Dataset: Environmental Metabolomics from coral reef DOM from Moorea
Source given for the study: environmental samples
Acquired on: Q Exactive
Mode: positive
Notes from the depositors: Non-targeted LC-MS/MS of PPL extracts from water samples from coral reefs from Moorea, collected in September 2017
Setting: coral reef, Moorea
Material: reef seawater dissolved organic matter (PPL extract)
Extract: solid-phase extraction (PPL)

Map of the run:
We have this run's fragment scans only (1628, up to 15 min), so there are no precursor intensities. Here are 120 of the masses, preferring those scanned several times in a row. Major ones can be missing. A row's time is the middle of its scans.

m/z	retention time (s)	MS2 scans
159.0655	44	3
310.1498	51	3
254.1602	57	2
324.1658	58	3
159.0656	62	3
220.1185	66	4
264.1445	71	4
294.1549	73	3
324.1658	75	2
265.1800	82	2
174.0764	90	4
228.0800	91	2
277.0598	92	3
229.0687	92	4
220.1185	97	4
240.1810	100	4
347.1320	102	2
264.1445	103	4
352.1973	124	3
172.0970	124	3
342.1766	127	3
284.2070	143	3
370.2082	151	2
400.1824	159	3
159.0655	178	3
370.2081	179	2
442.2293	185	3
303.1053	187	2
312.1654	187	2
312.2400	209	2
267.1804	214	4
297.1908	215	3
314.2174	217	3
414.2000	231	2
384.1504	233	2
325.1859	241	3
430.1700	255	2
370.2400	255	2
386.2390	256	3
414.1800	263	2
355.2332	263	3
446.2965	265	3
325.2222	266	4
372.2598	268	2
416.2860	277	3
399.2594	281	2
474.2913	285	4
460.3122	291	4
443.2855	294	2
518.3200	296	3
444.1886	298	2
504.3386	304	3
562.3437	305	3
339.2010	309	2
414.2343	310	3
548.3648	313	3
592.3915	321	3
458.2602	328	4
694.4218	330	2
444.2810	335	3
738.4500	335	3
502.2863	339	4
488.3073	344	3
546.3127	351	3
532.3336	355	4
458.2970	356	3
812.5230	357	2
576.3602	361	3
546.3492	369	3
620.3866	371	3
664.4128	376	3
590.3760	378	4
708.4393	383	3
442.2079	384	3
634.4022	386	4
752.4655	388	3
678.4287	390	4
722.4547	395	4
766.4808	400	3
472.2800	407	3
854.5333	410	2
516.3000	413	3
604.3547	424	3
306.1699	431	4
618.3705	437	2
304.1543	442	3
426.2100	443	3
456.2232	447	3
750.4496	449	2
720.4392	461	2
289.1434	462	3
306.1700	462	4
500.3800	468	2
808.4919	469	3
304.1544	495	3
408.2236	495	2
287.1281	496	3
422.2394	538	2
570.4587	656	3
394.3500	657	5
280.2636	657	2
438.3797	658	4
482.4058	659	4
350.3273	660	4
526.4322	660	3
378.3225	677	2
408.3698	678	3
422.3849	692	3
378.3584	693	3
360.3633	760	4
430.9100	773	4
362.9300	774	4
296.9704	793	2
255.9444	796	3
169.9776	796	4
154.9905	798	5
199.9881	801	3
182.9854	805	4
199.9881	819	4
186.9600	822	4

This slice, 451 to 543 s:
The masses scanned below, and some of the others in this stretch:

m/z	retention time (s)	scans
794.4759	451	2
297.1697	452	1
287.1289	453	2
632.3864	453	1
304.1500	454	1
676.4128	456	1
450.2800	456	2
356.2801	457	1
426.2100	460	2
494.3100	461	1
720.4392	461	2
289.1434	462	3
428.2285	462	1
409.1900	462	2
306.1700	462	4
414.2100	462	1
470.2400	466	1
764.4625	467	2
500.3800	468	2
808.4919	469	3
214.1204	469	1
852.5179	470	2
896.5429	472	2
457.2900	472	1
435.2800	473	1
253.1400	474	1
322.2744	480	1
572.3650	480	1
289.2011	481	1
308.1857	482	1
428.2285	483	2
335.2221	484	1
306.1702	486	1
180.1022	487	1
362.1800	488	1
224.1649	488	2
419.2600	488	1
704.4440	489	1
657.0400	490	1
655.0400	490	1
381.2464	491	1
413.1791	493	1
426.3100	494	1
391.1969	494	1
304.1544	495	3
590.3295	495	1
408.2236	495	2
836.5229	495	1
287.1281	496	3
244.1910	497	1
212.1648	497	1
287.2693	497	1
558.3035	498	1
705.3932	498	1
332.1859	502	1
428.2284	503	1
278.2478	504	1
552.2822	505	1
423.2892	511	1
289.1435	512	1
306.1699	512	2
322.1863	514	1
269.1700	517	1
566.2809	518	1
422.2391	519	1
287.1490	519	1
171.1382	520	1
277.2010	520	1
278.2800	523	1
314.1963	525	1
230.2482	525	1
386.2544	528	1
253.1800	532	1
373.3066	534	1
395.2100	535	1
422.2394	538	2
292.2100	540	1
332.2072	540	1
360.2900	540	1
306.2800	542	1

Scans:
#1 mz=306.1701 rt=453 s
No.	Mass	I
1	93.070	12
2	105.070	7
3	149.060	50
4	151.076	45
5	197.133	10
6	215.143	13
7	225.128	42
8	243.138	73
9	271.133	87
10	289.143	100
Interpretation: Ion C17H24NO4+, likely [M+NH4]+ of C17H20O4; structure open.
Assigned peaks: 93.070: C7H9+; 105.070: C8H9+; 149.060: C9H9O2+; 151.076: C9H11O2+; 197.133: C15H17+; 215.143: C15H19O+ (loss of C2H5NO3); 225.128: C16H17O+; 243.138: C16H19O2+ (loss of CH5NO2); 271.133: C17H19O3+ (loss of H2O + NH3); 289.143: C17H21O4+ (loss of NH3)

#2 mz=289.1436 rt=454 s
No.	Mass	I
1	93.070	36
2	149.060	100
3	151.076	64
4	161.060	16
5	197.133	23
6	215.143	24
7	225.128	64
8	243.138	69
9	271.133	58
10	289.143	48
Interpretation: Elutes with scan 1, and the two masses fit one molecule, C17H20O4, as [M+NH4]+ there and [M+H]+ here. That would make the ion C17H21O4+.
Assigned peaks: 93.070: C7H9+; 149.060: C9H9O2+; 151.076: C9H11O2+; 161.060: C10H9O2+; 197.133: C15H17+ (loss of C2H4O4); 215.143: C15H19O+ (loss of C2H2O3); 225.128: C16H17O+ (loss of CH2O2 + H2O); 243.138: C16H19O2+ (loss of CH2O2); 271.133: C17H19O3+ (loss of H2O); 289.143: C17H21O4+ precursor

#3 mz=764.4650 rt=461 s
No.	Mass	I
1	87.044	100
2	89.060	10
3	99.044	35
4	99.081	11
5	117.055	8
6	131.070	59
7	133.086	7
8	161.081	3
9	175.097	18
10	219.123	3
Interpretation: Ion C34H70NO17+, likely [M+NH4]+ of C34H66O17; structure open.
Candidates for C34H66O17 [M+NH4]+, with the chance of each: 16% COC(=O)CCOCCOCCOCCOCCOCCOCCOCCOCCOCCOCCOCCOCCOCC(=O)OC(C)(C)C; 7% C=COCCOCCOCCOCCOCCOCCOCCOCCOCCOCCOCCOCCOCCOCCOCCC(=O)OC (in silico); 77% other
Assigned peaks: 87.044: C4H7O2+; 89.060: C4H9O2+; 99.044: C5H7O2+; 99.081: C6H11O+; 117.055: C5H9O3+; 131.070: C6H11O3+; 175.097: C8H15O4+

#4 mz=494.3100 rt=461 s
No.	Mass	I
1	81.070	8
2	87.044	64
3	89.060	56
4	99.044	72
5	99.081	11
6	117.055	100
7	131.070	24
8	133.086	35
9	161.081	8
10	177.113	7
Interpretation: By mass alone: 161.081 C7H13O4+, 131.070 C6H11O3+, 117.055 C5H9O3+, 99.081 C6H11O+, 99.044 C5H7O2+, 89.060 C4H9O2+, 87.044 C4H7O2+, 81.070 C6H9+.

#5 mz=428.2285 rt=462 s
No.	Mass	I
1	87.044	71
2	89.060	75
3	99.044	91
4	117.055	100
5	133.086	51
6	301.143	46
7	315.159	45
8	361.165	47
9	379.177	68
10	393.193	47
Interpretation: Ion C21H34NO8+, likely [M+NH4]+ of C21H30O8; structure open.
Assigned peaks: 87.044: C4H7O2+; 89.060: C4H9O2+; 99.044: C5H7O2+; 117.055: C5H9O3+; 301.143: C18H21O4+; 315.159: C19H23O4+; 361.165: C20H25O6+

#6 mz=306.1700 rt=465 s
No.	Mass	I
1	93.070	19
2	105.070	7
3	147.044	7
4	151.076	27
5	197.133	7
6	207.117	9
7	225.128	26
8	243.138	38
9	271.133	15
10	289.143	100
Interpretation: Ion C17H24NO4+, likely [M+NH4]+ of C17H20O4; structure open.
Assigned peaks: 93.070: C7H9+; 105.070: C8H9+; 147.044: C9H7O2+; 151.076: C9H11O2+; 197.133: C15H17+; 207.117: C16H15+; 225.128: C16H17O+; 243.138: C16H19O2+ (loss of CH5NO2); 271.133: C17H19O3+ (loss of H2O + NH3); 289.143: C17H21O4+ (loss of NH3)

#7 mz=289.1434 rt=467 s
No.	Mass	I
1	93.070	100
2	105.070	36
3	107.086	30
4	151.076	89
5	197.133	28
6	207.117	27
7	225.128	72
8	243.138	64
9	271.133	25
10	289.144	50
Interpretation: This mass peaks at the same time as that of scan 1, and together they fit one molecule, C17H20O4, as [M+NH4]+ there and [M+H]+ here. That would make the ion C17H21O4+.
Assigned peaks: 93.070: C7H9+; 105.070: C8H9+; 107.086: C8H11+; 151.076: C9H11O2+; 197.133: C15H17+ (loss of C2H4O4); 207.117: C16H15+; 225.128: C16H17O+ (loss of CH2O2 + H2O); 243.138: C16H19O2+ (loss of CH2O2); 271.133: C17H19O3+ (loss of H2O); 289.144: C17H21O4+ precursor

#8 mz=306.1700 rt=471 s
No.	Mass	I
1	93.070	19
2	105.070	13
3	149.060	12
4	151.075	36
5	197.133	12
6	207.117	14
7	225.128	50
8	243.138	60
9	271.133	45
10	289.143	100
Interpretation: Ion C17H24NO4+, likely [M+NH4]+ of C17H20O4; structure open.
Assigned peaks: 93.070: C7H9+; 105.070: C8H9+; 149.060: C9H9O2+; 151.075: C9H11O2+; 197.133: C15H17+; 207.117: C16H15+; 225.128: C16H17O+; 243.138: C16H19O2+ (loss of CH5NO2); 271.133: C17H19O3+ (loss of H2O + NH3); 289.143: C17H21O4+ (loss of NH3)

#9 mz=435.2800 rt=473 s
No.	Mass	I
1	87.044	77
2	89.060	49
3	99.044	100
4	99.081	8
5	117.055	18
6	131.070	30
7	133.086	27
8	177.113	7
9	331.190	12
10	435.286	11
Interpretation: By mass alone: 131.070 C6H11O3+, 117.055 C5H9O3+, 99.081 C6H11O+, 99.044 C5H7O2+, 89.060 C4H9O2+, 87.044 C4H7O2+.

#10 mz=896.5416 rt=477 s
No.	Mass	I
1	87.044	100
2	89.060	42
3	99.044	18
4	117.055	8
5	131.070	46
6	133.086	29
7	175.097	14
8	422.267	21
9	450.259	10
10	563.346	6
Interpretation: By mass alone: 131.070 C6H11O3+, 117.055 C5H9O3+, 99.044 C5H7O2+, 89.060 C4H9O2+, 87.044 C4H7O2+.

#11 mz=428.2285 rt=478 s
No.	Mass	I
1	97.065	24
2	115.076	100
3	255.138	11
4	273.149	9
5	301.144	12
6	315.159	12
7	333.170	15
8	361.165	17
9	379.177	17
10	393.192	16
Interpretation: Ion C21H34NO8+, likely [M+NH4]+ of C21H30O8; structure open.
Assigned peaks: 97.065: C6H9O+; 115.076: C6H11O2+; 301.144: C18H21O4+; 315.159: C19H23O4+; 333.170: C19H25O5+; 361.165: C20H25O6+; 393.192: C21H29O7+ (loss of H2O + NH3)

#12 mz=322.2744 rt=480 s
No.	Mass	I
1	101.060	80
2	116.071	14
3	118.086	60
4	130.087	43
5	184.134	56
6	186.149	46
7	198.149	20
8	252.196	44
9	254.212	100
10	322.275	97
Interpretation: Composition C20H36NO2+; not identified further.
Assigned peaks: 101.060: C5H9O2+; 116.071: C5H10NO2+; 118.086: C5H12NO2+; 130.087: C6H12NO2+; 184.134: C10H18NO2+; 186.149: C10H20NO2+; 198.149: C11H20NO2+; 252.196: C15H26NO2+ (loss of C5H10); 254.212: C15H28NO2+ (loss of C5H8); 322.275: C20H36NO2+ precursor

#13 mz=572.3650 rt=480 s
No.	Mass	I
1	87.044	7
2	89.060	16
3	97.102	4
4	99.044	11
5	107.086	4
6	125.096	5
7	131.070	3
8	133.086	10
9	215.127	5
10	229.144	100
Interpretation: Ion C26H54NO12+, likely [M+NH4]+ of C26H50O12; structure open.
Candidates for C26H50O12 [M+NH4]+, with the chance of each: 10% O=C(CCCCCCCCC(=O)OCCOCCOCCOCCO)OCCOCCOCCOCCO; 8% O=C(O)CCCCCCCCC(=O)OCCOCCOCCOCCOCCOCCOCCOCCO (in silico); 6% COC(=O)CCCCCCCC(=O)OCCOCCOCCOCCOCCOCCOCCOCCO (in silico); 76% other
Assigned peaks: 87.044: C4H7O2+; 89.060: C4H9O2+; 97.102: C7H13+; 99.044: C5H7O2+; 125.096: C8H13O+; 215.127: C11H19O4+; 229.144: C12H21O4+

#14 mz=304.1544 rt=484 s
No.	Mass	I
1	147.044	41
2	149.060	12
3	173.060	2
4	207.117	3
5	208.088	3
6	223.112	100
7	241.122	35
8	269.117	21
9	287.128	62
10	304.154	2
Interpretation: Ion C17H22NO4+, likely [M+NH4]+ of C17H18O4; structure open.
Assigned peaks: 147.044: C9H7O2+; 149.060: C9H9O2+; 223.112: C16H15O+; 241.122: C16H17O2+ (loss of CH5NO2); 269.117: C17H17O3+ (loss of H2O + NH3); 287.128: C17H19O4+ (loss of NH3); 304.154: C17H22NO4+ precursor

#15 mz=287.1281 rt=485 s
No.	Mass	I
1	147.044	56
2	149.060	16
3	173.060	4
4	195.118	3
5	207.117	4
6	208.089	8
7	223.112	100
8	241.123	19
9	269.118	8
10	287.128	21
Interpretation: Appears at about the same time as scan 14, and the two masses fit one molecule, C17H18O4, as [M+NH4]+ there and [M+H]+ here. So this ion is probably C17H19O4+.
Assigned peaks: 147.044: C9H7O2+; 149.060: C9H9O2+; 223.112: C16H15O+ (loss of CH2O2 + H2O); 241.123: C16H17O2+ (loss of CH2O2); 269.118: C17H17O3+ (loss of H2O); 287.128: C17H19O4+ precursor

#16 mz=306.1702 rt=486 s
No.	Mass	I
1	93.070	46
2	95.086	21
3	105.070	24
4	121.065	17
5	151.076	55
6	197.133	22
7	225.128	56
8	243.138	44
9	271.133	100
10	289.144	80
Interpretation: Ion C17H24NO4+, likely [M+NH4]+ of C17H20O4; structure open.
Assigned peaks: 93.070: C7H9+; 95.086: C7H11+; 105.070: C8H9+; 121.065: C8H9O+; 151.076: C9H11O2+; 197.133: C15H17+; 225.128: C16H17O+; 243.138: C16H19O2+ (loss of CH5NO2); 271.133: C17H19O3+ (loss of H2O + NH3); 289.144: C17H21O4+ (loss of NH3)

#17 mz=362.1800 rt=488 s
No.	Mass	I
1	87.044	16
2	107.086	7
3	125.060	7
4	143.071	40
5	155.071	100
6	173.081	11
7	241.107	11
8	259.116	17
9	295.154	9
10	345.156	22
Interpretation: Ion C16H28NO8+, likely [M+NH4]+ of C16H24O8; structure open.
Candidates for C16H24O8 [M+NH4]+, with the chance of each: 53% CC1CC(=O)OC(C)CC(=O)OC(C)CC(=O)OC(C)CC(=O)O1; 47% other
Assigned peaks: 87.044: C4H7O2+; 107.086: C8H11+; 125.060: C7H9O2+; 143.071: C7H11O3+; 155.071: C8H11O3+; 173.081: C8H13O4+; 241.107: C12H17O5+

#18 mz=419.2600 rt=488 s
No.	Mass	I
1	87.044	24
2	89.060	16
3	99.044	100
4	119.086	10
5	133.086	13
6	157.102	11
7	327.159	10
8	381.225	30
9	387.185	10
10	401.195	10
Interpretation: By mass alone: 157.102 C12H13+, 119.086 C9H11+, 99.044 C5H7O2+, 89.060 C4H9O2+, 87.044 C4H7O2+.

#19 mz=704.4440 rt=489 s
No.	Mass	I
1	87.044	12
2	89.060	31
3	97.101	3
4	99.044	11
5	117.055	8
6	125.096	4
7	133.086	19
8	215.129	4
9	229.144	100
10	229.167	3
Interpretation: Ion C32H66NO15+, likely [M+NH4]+ of C32H62O15; structure open.
Candidates for C32H62O15 [M+NH4]+, with the chance of each: 16% COC(=O)CCCCCCCC(=O)OCCOCCOCCOCCOCCOCCOCCOCCOCCOCCOCCO (in silico); 84% other
Assigned peaks: 87.044: C4H7O2+; 89.060: C4H9O2+; 99.044: C5H7O2+; 117.055: C5H9O3+; 229.144: C12H21O4+

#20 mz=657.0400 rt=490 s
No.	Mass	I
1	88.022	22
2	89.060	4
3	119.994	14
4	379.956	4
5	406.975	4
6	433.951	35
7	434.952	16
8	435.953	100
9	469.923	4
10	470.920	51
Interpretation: Reads as inorganic or metal-containing ion.

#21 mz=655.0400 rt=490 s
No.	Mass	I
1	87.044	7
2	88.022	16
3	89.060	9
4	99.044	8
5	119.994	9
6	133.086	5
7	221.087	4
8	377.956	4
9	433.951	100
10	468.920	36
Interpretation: By mass alone: 99.044 C5H7O2+, 89.060 C4H9O2+, 87.044 C4H7O2+.

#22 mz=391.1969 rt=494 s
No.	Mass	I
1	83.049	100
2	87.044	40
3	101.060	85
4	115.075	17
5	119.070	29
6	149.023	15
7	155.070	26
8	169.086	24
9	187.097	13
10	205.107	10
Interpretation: Ion C18H31O9+, likely [M+H]+ of C18H30O9; structure open.
Assigned peaks: 83.049: C5H7O+; 87.044: C4H7O2+; 101.060: C5H9O2+; 115.075: C6H11O2+; 119.070: C5H11O3+; 149.023: C8H5O3+; 155.070: C8H11O3+; 169.086: C9H13O3+; 187.097: C9H15O4+; 205.107: C9H17O5+

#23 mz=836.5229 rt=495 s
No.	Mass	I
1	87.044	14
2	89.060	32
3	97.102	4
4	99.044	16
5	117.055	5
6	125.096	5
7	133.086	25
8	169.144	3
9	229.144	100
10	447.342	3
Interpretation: Ion C38H78NO18+, likely [M+NH4]+ of C38H74O18; structure open.
Candidates for C38H74O18 [M+NH4]+, with the chance of each: 14% COC(=O)CCCCCCCC(=O)OCCOCCOCCOCCOCCOCCOCCOCCOCCOCCOCCOCCOCCOCCO (in silico); 4% O=C(O)CCCCCCCCC(=O)OCCOCCOCCOCCOCCOCCOCCOCCOCCOCCOCCOCCOCCOCCO (in silico); 82% other
Assigned peaks: 87.044: C4H7O2+; 89.060: C4H9O2+; 99.044: C5H7O2+; 117.055: C5H9O3+; 125.096: C8H13O+; 229.144: C12H21O4+

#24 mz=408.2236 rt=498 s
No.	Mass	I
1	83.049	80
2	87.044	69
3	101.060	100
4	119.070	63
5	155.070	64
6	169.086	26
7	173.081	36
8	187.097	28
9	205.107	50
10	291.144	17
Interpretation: Elutes with scan 22, and together they fit one molecule, C18H30O9, as [M+H]+ there and [M+NH4]+ here. The ion is then C18H34NO9+.
Assigned peaks: 83.049: C5H7O+; 87.044: C4H7O2+; 101.060: C5H9O2+; 119.070: C5H11O3+; 155.070: C8H11O3+; 169.086: C9H13O3+; 173.081: C8H13O4+; 187.097: C9H15O4+; 205.107: C9H17O5+; 291.144: C13H23O7+

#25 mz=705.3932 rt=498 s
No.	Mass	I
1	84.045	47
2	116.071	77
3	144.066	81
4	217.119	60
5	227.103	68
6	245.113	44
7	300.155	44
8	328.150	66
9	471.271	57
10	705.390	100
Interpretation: By mass alone: 144.066 C6H10NO3+, 116.071 C5H10NO2+, 84.045 C4H6NO+.

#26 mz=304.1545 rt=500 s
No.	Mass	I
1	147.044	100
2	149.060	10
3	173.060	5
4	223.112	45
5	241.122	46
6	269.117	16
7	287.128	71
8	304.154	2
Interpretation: Composition C17H22NO4+; not identified further.
Assigned peaks: 147.044: C9H7O2+; 149.060: C9H9O2+; 173.060: C11H9O2+; 223.112: C16H15O+; 241.122: C16H17O2+ (loss of CH5NO2); 269.117: C17H17O3+ (loss of H2O + NH3); 287.128: C17H19O4+ (loss of NH3); 304.154: C17H22NO4+ precursor

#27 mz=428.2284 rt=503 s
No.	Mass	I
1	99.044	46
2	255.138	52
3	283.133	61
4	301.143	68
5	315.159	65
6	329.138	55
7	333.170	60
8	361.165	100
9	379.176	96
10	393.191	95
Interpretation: Ion C21H34NO8+, likely [M+NH4]+ of C21H30O8; structure open.
Assigned peaks: 99.044: C5H7O2+; 283.133: C18H19O3+; 301.143: C18H21O4+; 315.159: C19H23O4+; 329.138: C19H21O5+; 333.170: C19H25O5+; 361.165: C20H25O6+; 379.176: C20H27O7+; 393.191: C21H29O7+ (loss of H2O + NH3)

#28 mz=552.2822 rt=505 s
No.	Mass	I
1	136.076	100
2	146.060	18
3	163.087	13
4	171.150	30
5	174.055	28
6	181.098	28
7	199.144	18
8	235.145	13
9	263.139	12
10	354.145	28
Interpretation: Composition C29H38N5O6+; not identified further.
Assigned peaks: 136.076: C8H10NO+; 146.060: C9H8NO+; 163.087: C9H11N2O+; 171.150: C9H19N2O+; 174.055: C10H8NO2+; 181.098: C9H13N2O2+; 199.144: C10H19N2O2+; 235.145: C13H19N2O2+; 263.139: C14H19N2O3+; 354.145: C19H20N3O4+

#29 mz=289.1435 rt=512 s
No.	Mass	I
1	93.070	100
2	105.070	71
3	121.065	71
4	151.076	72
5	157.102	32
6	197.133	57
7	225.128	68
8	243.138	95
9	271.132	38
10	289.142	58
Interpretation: Ion C17H21O4+, likely [M+H]+ of C17H20O4; structure open.
Assigned peaks: 93.070: C7H9+; 105.070: C8H9+; 121.065: C8H9O+; 151.076: C9H11O2+; 157.102: C12H13+; 197.133: C15H17+ (loss of C2H4O4); 225.128: C16H17O+ (loss of CH2O2 + H2O); 243.138: C16H19O2+ (loss of CH2O2); 271.132: C17H19O3+ (loss of H2O); 289.142: C17H21O4+ precursor

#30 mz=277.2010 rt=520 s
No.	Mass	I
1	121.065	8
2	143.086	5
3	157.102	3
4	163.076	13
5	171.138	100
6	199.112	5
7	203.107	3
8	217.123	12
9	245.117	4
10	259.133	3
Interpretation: Ion C14H29O5+, likely [M+H]+ of C14H28O5; structure open.
Candidates for C14H28O5 [M+H]+, with the chance of each: 17% 2-[2-(2-hydroxyethoxy)ethoxy]ethyl octanoate, CCCCCCCC(=O)OCCOCCOCCO; 83% other
Assigned peaks: 121.065: C8H9O+; 143.086: C11H11+; 171.138: C10H19O2+

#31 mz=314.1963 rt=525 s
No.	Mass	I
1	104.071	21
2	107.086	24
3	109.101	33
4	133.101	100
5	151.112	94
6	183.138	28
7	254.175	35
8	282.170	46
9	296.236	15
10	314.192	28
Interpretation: Best ion formula, uncertain: C16H28NO5+.
Assigned peaks: 104.071: C4H10NO2+; 107.086: C8H11+; 109.101: C8H13+; 151.112: C10H15O+; 183.138: C11H19O2+; 254.175: C14H24NO3+ (loss of C2H4O2); 282.170: C15H24NO4+ (loss of CH4O)

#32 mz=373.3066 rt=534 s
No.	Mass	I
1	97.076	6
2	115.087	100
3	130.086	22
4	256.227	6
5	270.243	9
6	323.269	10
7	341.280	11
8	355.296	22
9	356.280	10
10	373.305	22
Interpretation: Ion C20H41N2O4+, likely [M+H]+ of C20H40N2O4; structure open.
Candidates for C20H40N2O4 [M+H]+, with the chance of each: 6% CCCCCCCCCCCCC(O)CC(=O)NC(CCCN)C(=O)O (in silico); 94% other
Assigned peaks: 97.076: C5H9N2+; 115.087: C5H11N2O+; 130.086: C6H12NO2+; 256.227: C15H30NO2+; 270.243: C16H32NO2+; 323.269: C19H35N2O2+; 341.280: C19H37N2O3+ (loss of CH4O); 355.296: C20H39N2O3+ (loss of H2O); 356.280: C20H38NO4+ (loss of NH3); 373.305: C20H41N2O4+ precursor

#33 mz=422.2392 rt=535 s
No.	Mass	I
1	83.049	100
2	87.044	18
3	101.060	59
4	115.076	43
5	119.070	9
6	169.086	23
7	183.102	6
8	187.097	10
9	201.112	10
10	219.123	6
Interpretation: Ion C19H36NO9+, likely [M+NH4]+ of C19H32O9; structure open.
Assigned peaks: 83.049: C5H7O+; 87.044: C4H7O2+; 101.060: C5H9O2+; 115.076: C6H11O2+; 119.070: C5H11O3+; 169.086: C9H13O3+; 183.102: C10H15O3+; 187.097: C9H15O4+; 201.112: C10H17O4+; 219.123: C10H19O5+

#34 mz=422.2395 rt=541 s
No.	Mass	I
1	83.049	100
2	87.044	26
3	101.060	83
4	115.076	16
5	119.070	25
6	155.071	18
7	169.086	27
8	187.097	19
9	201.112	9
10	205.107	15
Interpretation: Ion C19H36NO9+, likely [M+NH4]+ of C19H32O9; structure open.
Assigned peaks: 83.049: C5H7O+; 87.044: C4H7O2+; 101.060: C5H9O2+; 115.076: C6H11O2+; 119.070: C5H11O3+; 155.071: C8H11O3+; 169.086: C9H13O3+; 187.097: C9H15O4+; 201.112: C10H17O4+; 205.107: C9H17O5+

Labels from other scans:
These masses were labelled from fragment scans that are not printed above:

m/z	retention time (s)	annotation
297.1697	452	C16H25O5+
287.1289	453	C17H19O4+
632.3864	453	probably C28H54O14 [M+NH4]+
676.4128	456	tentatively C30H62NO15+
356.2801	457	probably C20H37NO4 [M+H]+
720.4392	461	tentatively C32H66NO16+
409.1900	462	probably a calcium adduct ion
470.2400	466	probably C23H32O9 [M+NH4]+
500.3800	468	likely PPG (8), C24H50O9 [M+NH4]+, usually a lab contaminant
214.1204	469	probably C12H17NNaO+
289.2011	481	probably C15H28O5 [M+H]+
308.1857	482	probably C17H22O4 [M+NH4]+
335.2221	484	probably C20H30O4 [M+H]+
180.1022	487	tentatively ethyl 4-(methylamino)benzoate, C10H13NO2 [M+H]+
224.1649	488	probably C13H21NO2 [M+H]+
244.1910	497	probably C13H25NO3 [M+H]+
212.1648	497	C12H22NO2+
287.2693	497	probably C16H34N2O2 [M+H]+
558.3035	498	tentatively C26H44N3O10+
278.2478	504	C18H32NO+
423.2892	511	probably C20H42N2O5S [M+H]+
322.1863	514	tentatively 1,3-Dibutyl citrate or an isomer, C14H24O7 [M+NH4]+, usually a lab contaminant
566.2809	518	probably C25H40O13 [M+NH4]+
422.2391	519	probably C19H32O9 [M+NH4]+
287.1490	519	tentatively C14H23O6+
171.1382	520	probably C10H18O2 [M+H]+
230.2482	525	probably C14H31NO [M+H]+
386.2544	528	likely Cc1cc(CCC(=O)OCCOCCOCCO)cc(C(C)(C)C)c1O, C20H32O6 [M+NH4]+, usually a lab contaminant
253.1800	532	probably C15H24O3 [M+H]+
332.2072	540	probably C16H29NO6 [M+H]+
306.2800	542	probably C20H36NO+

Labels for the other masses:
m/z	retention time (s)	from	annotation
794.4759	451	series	likely a PEG-type polymer or detergent, in a series with steps of C2H4O
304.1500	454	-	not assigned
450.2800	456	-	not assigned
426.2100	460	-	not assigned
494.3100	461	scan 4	not assigned
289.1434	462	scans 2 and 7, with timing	probably [M+H]+ of the molecule that gives 306.1700 (C17H20O4)
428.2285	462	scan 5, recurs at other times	probably C21H30O8 [M+NH4]+ (perhaps background, or a peak's tail)
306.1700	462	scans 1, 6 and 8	probably C17H20O4 [M+NH4]+
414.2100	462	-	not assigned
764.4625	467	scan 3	probably C34H66O17 [M+NH4]+
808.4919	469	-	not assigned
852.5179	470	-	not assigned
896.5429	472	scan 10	not assigned
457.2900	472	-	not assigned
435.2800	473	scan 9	not assigned
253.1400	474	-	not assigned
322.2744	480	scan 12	C20H36NO2+
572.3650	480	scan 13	probably C26H50O12 [M+NH4]+
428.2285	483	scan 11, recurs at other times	probably C21H30O8 [M+NH4]+ (perhaps background, or a peak's tail)
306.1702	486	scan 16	probably C17H20O4 [M+NH4]+
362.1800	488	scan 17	probably C16H24O8 [M+NH4]+
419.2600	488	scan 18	not assigned
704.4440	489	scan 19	probably C32H62O15 [M+NH4]+
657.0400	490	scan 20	probably an inorganic or metal-containing ion
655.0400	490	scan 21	not assigned
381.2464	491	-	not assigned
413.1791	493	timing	probably [M+Na]+ of the molecule that gives 391.1969 (C18H30O9)
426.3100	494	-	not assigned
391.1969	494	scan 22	probably C18H30O9 [M+H]+
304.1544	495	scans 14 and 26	probably C17H18O4 [M+NH4]+
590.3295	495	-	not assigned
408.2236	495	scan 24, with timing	probably [M+NH4]+ of the molecule that gives 391.1969 (C18H30O9)
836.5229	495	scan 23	probably C38H74O18 [M+NH4]+
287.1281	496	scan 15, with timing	probably [M+H]+ of the molecule that gives 304.1544 (C17H18O4)
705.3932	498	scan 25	not assigned
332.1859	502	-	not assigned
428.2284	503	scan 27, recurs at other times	probably C21H30O8 [M+NH4]+ (perhaps background, or a peak's tail)
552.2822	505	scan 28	C29H38N5O6+
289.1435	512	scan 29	probably C17H20O4 [M+H]+
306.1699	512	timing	probably [M+NH4]+ of the molecule that gives 289.1435 (C17H20O4)
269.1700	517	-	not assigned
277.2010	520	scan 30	probably C14H28O5 [M+H]+
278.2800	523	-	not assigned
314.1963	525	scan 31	tentatively C16H28NO5+
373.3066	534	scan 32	probably C20H40N2O4 [M+H]+
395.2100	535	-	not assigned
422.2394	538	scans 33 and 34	probably C19H32O9 [M+NH4]+
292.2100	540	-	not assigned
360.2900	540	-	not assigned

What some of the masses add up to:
- At 462 s, 2 masses probably come from one molecule, C17H20O4: 306.1700 [M+NH4]+ and 289.1434 [M+H]+.
- At 494 s, 3 masses probably come from one molecule, C18H30O9: 391.1969 [M+H]+, 413.1791 [M+Na]+ and 408.2236 [M+NH4]+.
- At 495 s, 2 masses probably come from one molecule, C17H18O4: 304.1544 [M+NH4]+ and 287.1281 [M+H]+.
- At 512 s, 2 masses probably come from one molecule, C17H20O4: 289.1435 [M+H]+ and 306.1699 [M+NH4]+.